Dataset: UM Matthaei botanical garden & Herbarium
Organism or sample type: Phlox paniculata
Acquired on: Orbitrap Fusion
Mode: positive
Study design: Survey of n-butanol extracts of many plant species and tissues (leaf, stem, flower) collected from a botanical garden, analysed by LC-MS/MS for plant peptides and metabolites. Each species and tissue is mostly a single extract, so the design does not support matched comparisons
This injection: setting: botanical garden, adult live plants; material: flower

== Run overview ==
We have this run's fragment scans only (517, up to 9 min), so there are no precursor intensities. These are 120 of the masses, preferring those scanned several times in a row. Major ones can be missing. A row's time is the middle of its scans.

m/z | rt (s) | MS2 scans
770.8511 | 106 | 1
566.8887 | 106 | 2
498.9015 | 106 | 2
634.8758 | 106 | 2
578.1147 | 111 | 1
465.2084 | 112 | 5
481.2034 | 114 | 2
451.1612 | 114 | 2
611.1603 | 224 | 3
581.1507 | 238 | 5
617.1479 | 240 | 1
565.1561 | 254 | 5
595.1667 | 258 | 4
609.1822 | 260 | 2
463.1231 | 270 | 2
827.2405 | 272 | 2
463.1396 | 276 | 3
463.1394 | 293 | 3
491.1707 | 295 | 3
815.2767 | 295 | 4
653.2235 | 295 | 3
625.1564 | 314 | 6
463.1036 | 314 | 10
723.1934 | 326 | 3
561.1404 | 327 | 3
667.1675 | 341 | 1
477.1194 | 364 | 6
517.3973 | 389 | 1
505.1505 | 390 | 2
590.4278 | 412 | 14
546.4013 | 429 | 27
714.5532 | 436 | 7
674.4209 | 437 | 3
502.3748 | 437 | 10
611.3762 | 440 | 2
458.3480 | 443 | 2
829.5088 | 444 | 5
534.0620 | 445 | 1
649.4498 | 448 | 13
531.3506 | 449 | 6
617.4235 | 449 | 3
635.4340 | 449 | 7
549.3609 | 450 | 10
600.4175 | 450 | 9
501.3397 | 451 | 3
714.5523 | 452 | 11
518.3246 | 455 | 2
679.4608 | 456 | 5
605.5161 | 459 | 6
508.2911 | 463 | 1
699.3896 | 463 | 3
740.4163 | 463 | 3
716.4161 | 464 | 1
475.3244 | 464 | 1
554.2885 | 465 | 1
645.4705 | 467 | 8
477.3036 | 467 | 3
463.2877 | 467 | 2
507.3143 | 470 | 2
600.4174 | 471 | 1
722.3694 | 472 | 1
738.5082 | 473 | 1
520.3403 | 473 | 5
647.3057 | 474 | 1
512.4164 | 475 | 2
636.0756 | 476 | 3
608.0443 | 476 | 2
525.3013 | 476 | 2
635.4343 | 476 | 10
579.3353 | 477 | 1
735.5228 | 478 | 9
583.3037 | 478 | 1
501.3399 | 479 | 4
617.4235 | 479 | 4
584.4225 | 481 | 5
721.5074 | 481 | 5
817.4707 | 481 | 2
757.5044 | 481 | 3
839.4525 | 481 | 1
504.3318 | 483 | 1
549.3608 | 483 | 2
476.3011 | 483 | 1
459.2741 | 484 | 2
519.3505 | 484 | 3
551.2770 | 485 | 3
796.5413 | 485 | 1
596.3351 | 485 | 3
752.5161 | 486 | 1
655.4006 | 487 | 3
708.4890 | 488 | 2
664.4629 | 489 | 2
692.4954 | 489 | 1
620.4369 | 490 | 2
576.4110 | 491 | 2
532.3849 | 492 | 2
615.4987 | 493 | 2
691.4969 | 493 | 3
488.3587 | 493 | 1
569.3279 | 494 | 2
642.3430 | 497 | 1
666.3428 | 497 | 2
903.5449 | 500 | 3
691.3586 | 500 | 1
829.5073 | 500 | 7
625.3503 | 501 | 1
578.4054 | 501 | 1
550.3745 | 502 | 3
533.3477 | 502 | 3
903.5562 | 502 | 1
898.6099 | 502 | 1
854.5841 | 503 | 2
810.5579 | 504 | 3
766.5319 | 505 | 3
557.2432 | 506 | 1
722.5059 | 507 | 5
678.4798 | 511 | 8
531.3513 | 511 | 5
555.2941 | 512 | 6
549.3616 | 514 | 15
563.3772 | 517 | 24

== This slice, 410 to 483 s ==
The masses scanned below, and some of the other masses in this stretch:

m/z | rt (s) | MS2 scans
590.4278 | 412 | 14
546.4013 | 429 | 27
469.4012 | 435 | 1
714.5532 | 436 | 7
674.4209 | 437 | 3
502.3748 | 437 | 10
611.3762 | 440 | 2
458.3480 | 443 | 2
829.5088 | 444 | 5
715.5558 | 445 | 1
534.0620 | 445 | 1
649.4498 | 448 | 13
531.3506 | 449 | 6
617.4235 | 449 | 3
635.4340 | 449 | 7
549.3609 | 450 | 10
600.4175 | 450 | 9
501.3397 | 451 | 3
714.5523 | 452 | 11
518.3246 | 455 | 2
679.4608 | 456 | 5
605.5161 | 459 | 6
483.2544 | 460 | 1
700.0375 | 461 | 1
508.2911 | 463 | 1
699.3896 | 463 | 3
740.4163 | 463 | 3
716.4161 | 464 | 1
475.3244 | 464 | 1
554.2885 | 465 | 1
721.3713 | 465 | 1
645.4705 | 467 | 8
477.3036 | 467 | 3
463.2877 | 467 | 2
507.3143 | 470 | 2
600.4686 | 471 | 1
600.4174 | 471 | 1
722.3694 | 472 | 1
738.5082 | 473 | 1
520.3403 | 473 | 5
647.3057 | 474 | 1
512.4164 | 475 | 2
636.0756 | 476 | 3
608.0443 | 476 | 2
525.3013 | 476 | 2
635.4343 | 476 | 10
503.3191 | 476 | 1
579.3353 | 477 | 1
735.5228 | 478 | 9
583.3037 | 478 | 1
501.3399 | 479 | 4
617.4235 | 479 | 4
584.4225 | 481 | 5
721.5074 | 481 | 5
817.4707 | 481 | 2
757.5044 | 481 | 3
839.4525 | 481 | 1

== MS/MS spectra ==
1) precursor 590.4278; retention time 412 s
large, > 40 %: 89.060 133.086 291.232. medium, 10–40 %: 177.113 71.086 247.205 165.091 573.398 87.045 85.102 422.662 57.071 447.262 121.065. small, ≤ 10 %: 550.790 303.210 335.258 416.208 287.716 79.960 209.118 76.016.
[M+NH4]+ of C31H56O9; a weak lead is CCCCCCCCCc1ccc(OCCOCCOCCOCCOCCOCCOCCOCCO)cc1 or something close to it. Likely class: Phenol ethers.
Ranked candidates for C31H56O9 [M+NH4]+: CCCCCCCCCc1ccc(OCCOCCOCCOCCOCCOCCOCCOCCO)cc1, p=0.42; CCCCCCC(C)(C)c1ccc(OCCOCCOCCOCCOCCOCCOCCOCCO)cc1, p=0.07; CCC(C)CCC(CC)c1ccc(OCCOCCOCCOCCOCCOCCOCCOCCO)cc1, p=0.03; not listed, p=0.48

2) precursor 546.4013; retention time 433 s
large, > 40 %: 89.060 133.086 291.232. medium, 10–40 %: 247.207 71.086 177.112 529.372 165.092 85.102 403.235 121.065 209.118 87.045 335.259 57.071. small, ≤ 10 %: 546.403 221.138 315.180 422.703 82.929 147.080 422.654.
[M+NH4]+ of C29H52O8; a weak lead is CCCCCCCCCc1ccc(OCCOCCOCCOCCOCCOCCOCCO)cc1 or something close to it. Likely class: Benzene and substituted derivatives.
Ranked candidates for C29H52O8 [M+NH4]+: CCCCCCCCCc1ccc(OCCOCCOCCOCCOCCOCCOCCO)cc1, p=0.22; CCCCCCC(C)(C)c1ccc(OCCOCCOCCOCCOCCOCCOCCO)cc1, p=0.18; not listed, p=0.60

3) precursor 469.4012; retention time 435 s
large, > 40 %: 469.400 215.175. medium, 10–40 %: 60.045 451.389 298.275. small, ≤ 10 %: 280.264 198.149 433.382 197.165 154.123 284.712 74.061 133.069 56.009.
Formula C27H52N2O4 ([M+H]+), rings plus double bonds: 3. No structure assigned.

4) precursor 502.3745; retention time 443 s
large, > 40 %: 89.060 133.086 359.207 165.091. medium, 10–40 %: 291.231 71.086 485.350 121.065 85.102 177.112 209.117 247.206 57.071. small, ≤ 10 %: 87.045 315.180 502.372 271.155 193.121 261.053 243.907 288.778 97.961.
Losses from the precursor: NH3 to 485.350. Ion C27H52NO7+, likely [M+NH4]+ of C27H48O7; structure open.
Ranked candidates for C27H48O7 [M+NH4]+: CCCCCCC(C)(C)c1ccc(OCCOCCOCCOCCOCCOCCO)cc1, p=0.21; CCCCCCCCCc1ccc(OCCOCCOCCOCCOCCOCCO)cc1, p=0.14; not listed, p=0.65

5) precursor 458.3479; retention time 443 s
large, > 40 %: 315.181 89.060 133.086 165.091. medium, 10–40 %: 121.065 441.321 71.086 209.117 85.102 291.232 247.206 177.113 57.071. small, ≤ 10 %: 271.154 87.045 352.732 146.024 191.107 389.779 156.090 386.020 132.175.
Losses from the precursor: NH3 to 441.321. Ion C25H48NO6+, likely [M+NH4]+ of C25H44O6; structure open. Likely class: Benzene and substituted derivatives.
Ranked candidates for C25H44O6 [M+NH4]+: CCCCCCC(C)(C)c1ccc(OCCOCCOCCOCCOCCO)cc1, p=0.28; CCCCCCCCCc1ccc(OCCOCCOCCOCCOCCO)cc1, p=0.14; not listed, p=0.58

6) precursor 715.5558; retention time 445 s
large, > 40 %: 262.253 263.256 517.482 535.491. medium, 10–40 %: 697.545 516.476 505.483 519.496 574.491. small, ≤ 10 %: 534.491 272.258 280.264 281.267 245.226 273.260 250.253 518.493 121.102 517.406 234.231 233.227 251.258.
Losses from the precursor: H2O to 697.545, C6H12O6 to 535.491. Tentatively the lipid HexCer 34:2;O3 (C40H75NO9, [M+H]+). The selected precursor is its M+1 isotope peak.

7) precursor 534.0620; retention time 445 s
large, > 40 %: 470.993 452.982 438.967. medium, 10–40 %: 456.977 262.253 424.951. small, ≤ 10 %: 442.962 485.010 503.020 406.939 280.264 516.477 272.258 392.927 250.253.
Likely inorganic or metal-containing ion.

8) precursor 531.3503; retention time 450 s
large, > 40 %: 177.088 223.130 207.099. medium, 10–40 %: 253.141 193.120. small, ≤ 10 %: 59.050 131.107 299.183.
Candidate ion formulas, none certain: C26H52NaO9+, score 0.30. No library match.

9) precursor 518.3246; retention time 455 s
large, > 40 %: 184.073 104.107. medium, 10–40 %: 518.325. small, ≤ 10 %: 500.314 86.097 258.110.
Fragments are those of a lysophosphatidylcholine. Mass fits LPC 18:3, C26H48NO7P, as [M+H]+.

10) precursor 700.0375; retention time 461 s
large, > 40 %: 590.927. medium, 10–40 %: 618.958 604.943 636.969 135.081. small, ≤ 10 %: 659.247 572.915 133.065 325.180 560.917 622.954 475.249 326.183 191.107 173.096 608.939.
Formula only (level 4): C21H23BrFN5O16, [M+H]+.

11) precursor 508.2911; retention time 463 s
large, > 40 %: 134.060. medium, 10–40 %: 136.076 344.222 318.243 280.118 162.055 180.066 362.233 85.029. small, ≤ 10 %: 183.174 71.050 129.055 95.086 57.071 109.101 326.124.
Ion C27H42NO8+, likely [M+H]+ of C27H41NO8; structure open.
Ranked candidates for C27H41NO8 [M+H]+: CCCCCCCCCCCC(=O)NC(=Cc1ccc(OC2OC(C)C(O)C(O)C2O)cc1)C(=O)O (in silico), p=0.19; not listed, p=0.81

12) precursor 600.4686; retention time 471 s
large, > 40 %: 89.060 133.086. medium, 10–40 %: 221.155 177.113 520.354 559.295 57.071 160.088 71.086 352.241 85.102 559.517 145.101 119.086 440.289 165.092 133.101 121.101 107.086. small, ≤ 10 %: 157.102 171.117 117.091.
[M+NH4]+ of C30H62O10; probably Polidocanol, CCCCCCCCCCCCOCCOCCOCCOCCOCCOCCOCCOCCOCCO or a near isomer.

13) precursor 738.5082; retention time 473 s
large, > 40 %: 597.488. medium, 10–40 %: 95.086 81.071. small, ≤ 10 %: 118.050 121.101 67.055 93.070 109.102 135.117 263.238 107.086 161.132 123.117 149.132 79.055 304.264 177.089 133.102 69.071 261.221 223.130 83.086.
Level 3: PE 36:5 | C41H72NO8P | [M+H]+.

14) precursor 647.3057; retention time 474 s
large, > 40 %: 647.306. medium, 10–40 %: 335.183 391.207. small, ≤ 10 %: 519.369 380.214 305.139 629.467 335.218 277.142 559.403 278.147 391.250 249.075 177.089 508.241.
Best ion formula, uncertain: C34H47O12+. This ion alone may not settle the call.

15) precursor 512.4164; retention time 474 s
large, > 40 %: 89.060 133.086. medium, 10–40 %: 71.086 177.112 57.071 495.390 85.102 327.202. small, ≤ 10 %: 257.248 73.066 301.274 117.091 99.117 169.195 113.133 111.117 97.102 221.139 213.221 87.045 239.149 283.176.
Losses from the precursor: NH3 to 495.390. [M+NH4]+ of C26H54O8; a weak lead is Dodecylheptaglycol, CCCCCCCCCCCCOCCOCCOCCOCCOCCOCCOCCO or something close to it. Likely class: Organooxygen compounds.

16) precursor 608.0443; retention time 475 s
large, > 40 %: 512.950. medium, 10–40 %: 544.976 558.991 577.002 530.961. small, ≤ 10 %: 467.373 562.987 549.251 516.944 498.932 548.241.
Likely inorganic or metal-containing ion.

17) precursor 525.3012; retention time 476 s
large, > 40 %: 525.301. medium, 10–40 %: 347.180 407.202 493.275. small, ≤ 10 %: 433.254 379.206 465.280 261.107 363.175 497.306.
Losses from the precursor: CH4O to 493.275, C2H4O2 to 465.280. Candidate ion formulas, none certain: C35H41O4+, score 0.49. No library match.

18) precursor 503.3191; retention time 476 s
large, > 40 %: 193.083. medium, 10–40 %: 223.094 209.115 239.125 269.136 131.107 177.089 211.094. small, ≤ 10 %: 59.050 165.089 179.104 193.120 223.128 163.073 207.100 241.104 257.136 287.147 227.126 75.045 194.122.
Low-mass fragments fit 131.107 C7H15O2+, 59.050 C3H7O+. Formula: undetermined. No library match.

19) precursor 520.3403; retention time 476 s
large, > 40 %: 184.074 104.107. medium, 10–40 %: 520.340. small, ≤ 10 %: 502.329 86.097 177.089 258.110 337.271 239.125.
Fragments are those of a lysophosphatidylcholine. Mass fits LPC 18:2, C26H50NO7P, as [M+H]+.

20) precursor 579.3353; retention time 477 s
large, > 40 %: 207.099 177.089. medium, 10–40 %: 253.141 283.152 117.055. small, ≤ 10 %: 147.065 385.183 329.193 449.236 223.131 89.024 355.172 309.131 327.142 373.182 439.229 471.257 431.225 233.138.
Low-mass fragments fit 117.055 C5H9O3+, 89.024 C3H5O3+. Formula: undetermined. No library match.

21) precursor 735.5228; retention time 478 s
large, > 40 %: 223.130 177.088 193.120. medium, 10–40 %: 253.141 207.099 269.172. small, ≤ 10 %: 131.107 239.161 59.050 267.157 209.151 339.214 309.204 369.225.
Best ion formula, uncertain: C37H76NaO12+. This ion alone may not settle the call.

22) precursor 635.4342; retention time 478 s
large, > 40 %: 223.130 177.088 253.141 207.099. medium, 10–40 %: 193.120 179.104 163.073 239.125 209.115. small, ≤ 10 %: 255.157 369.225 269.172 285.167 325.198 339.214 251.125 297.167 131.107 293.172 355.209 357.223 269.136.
Candidate ion formulas, none certain: C31H64NaO11+, score 0.08. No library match.

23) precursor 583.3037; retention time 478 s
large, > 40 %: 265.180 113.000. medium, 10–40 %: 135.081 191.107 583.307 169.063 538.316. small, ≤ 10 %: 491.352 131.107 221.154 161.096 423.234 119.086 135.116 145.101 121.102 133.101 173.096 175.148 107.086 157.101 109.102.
Ion C30H48O9P+, likely [M+H]+ of C30H47O9P; structure open. Likely class: Benzene and substituted derivatives.
Ranked candidates for C30H47O9P [M+H]+: CCCCOCC(O)COc1ccc(C(C)(C)c2ccc(OCC(O)COP(=O)(OC)OCCCC)cc2)cc1 (in silico), p=0.16; not listed, p=0.84

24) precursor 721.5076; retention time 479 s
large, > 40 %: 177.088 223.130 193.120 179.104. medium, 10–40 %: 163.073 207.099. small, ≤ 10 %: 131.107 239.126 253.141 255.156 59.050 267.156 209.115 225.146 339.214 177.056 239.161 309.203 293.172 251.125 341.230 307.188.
Best ion formula, uncertain: C36H74NaO12+. This ion alone may not settle the call.

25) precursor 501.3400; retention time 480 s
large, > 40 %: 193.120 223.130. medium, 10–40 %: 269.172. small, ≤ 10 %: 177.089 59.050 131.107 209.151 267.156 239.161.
Candidate ion formulas, none certain: C25H50NaO8+, score 0.23. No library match.

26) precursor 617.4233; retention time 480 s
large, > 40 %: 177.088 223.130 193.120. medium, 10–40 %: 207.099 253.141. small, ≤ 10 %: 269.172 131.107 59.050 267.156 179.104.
Best ion formula, uncertain: C40H57O5+. A better scan would help confirm this. Some main peaks are unassigned, so the spectrum may be mixed.

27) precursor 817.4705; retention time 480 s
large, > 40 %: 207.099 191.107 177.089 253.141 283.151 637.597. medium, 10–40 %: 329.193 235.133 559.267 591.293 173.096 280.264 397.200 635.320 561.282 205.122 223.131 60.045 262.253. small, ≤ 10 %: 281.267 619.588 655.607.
Best ion formula, uncertain: C40H74KO14+. This ion alone may not settle the call. Some main peaks are unassigned, so the spectrum may be mixed.

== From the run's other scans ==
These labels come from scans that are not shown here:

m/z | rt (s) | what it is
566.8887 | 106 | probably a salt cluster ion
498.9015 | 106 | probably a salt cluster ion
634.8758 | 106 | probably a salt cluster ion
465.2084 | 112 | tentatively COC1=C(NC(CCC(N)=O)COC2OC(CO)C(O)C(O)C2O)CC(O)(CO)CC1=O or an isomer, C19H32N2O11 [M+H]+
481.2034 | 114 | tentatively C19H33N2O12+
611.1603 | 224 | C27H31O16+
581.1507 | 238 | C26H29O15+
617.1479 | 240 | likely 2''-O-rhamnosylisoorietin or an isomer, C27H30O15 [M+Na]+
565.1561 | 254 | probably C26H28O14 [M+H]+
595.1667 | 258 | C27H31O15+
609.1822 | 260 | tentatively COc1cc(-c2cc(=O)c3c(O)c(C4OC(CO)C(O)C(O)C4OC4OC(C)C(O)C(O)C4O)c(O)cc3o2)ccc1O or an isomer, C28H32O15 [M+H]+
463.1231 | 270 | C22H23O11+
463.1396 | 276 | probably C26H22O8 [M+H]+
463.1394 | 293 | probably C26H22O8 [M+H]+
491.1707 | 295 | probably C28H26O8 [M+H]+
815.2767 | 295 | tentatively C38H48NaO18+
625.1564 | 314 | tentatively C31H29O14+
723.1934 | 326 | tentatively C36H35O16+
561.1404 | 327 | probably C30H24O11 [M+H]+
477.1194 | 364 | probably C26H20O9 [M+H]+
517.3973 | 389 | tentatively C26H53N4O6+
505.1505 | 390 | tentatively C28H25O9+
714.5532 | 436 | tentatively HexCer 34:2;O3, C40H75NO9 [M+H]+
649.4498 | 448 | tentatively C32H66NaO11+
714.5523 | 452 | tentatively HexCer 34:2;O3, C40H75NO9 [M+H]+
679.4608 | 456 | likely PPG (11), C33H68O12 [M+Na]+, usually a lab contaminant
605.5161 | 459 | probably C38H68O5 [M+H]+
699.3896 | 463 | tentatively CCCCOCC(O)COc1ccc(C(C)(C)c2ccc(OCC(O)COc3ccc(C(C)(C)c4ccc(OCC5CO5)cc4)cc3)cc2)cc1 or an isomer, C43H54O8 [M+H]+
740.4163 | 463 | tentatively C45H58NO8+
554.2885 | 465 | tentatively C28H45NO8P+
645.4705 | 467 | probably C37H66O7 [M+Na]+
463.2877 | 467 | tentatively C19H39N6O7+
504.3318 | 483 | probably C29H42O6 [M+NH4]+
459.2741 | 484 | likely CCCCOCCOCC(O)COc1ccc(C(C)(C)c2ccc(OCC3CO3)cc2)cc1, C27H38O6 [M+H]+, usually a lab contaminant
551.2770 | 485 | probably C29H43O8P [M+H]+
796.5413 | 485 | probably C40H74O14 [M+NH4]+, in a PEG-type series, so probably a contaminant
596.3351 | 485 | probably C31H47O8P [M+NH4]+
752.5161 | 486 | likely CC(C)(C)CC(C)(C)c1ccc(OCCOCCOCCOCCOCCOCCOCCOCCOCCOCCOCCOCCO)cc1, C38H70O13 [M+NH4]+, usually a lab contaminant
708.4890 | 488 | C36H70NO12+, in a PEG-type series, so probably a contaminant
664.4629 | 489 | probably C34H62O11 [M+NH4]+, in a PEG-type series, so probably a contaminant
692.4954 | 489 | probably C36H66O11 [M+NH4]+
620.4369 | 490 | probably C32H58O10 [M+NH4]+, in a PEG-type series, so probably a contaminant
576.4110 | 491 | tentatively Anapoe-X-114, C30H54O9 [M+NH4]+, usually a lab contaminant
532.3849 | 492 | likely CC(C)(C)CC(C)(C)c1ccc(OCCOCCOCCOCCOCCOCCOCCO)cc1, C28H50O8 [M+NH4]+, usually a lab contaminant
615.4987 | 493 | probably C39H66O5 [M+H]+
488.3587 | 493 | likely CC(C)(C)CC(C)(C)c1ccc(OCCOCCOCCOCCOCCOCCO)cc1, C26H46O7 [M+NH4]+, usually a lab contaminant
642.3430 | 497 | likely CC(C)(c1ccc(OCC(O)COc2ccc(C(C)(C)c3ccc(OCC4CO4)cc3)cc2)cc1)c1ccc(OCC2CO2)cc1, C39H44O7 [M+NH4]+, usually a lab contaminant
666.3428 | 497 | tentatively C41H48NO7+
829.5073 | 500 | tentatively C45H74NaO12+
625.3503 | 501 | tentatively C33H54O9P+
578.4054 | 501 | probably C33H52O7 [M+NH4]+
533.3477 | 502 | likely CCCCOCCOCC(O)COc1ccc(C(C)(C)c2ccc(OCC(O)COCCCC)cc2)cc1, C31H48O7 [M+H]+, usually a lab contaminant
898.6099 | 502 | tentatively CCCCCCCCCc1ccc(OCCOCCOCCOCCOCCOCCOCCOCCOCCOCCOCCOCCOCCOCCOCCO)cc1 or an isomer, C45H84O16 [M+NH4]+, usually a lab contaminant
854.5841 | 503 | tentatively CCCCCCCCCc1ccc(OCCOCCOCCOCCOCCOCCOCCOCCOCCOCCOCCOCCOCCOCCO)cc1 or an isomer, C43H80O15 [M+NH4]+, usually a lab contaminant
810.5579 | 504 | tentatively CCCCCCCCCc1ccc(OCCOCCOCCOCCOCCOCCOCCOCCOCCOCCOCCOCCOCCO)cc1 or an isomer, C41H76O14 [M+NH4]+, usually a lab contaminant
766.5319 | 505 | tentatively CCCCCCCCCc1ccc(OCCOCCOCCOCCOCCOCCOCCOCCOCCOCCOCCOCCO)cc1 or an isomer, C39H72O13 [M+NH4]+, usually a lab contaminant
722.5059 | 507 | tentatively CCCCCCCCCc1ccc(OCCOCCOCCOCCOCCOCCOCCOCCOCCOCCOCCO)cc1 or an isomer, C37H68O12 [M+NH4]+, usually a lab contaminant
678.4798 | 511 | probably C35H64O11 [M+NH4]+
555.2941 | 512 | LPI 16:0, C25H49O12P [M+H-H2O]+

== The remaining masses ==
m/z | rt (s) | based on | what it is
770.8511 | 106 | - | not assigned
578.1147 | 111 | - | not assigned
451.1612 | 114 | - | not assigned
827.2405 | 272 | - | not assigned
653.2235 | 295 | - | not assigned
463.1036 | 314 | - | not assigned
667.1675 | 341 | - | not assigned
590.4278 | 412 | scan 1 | tentatively CCCCCCCCCc1ccc(OCCOCCOCCOCCOCCOCCOCCOCCO)cc1 or an isomer, C31H56O9 [M+NH4]+, usually a lab contaminant
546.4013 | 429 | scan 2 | tentatively CCCCCCCCCc1ccc(OCCOCCOCCOCCOCCOCCOCCO)cc1 or an isomer, C29H52O8 [M+NH4]+, usually a lab contaminant
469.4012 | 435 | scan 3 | probably C27H52N2O4 [M+H]+
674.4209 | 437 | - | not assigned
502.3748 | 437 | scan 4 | probably C27H48O7 [M+NH4]+
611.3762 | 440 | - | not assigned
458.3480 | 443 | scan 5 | probably C25H44O6 [M+NH4]+
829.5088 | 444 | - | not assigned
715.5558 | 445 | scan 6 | perhaps an isotope peak of C40H76NO9+
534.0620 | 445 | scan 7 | probably an inorganic or metal-containing ion
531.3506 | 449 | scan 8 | not assigned
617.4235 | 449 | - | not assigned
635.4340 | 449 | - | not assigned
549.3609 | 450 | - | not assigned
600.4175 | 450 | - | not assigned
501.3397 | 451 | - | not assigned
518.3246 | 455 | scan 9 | LPC 18:3, C26H48NO7P [M+H]+
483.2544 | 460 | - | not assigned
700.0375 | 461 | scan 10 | probably C21H23BrFN5O16 [M+H]+
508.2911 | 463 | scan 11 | probably C27H41NO8 [M+H]+
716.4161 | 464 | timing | probably [M+NH4]+ of the molecule that gives 699.3896 (C43H54O8)
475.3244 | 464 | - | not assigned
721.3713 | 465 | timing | probably [M+Na]+ of the molecule that gives 699.3896 (C43H54O8)
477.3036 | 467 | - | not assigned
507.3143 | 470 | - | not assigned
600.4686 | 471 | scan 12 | likely Polidocanol or an isomer, C30H62O10 [M+NH4]+, usually a lab contaminant
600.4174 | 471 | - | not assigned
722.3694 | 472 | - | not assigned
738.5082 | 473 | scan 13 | PE 36:5, C41H72NO8P [M+H]+
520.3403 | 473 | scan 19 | LPC 18:2, C26H50NO7P [M+H]+
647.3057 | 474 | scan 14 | tentatively C34H47O12+
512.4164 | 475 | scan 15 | tentatively Dodecylheptaglycol or an isomer, C26H54O8 [M+NH4]+, usually a lab contaminant
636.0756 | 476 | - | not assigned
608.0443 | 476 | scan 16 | probably an inorganic or metal-containing ion
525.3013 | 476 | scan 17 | not assigned
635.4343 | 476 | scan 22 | not assigned
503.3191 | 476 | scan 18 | not assigned
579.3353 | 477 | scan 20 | not assigned
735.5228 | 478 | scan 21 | tentatively C37H76NaO12+
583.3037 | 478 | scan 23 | probably C30H47O9P [M+H]+
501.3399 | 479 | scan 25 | not assigned
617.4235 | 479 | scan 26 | tentatively C40H57O5+ (the spectrum may be mixed)
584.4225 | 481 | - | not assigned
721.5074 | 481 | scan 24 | tentatively C36H74NaO12+
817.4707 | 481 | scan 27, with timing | probably [M+K]+ of the molecule that gives 796.5413 (C40H74O14), in a PEG-type series, so probably a contaminant
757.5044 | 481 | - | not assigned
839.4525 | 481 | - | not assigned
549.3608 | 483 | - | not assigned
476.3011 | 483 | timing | probably [M+NH4]+ of the molecule that gives 459.2741 (C27H38O6), usually a lab contaminant
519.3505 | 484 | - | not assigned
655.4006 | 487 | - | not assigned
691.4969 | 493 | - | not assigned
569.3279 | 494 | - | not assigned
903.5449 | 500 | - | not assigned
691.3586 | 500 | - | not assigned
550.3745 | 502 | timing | probably [M+NH4]+ of the molecule that gives 533.3477 (C31H48O7), usually a lab contaminant
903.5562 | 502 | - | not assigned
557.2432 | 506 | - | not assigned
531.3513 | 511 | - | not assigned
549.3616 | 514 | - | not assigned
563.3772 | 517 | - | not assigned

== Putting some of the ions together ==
- At 463 s, 3 masses probably come from one molecule, tentatively CCCCOCC(O)COc1ccc(C(C)(C)c2ccc(OCC(O)COc3ccc(C(C)(C)c4ccc(OCC5CO5)cc4)cc3)cc2)cc1 or an isomer (C43H54O8): 699.3896 [M+H]+, 721.3713 [M+Na]+ and 716.4161 [M+NH4]+.
- At 484 s, 2 masses probably come from one molecule, likely CCCCOCCOCC(O)COc1ccc(C(C)(C)c2ccc(OCC3CO3)cc2)cc1 (C27H38O6), usually a lab contaminant: 459.2741 [M+H]+ and 476.3011 [M+NH4]+.
- At 485 s, 2 masses probably come from one molecule, C40H74O14, in a PEG-type series, so probably a contaminant: 796.5413 [M+NH4]+ and 817.4707 [M+K]+.
- At 502 s, 2 masses probably come from one molecule, likely CCCCOCCOCC(O)COc1ccc(C(C)(C)c2ccc(OCC(O)COCCCC)cc2)cc1 (C31H48O7), usually a lab contaminant: 533.3477 [M+H]+ and 550.3745 [M+NH4]+.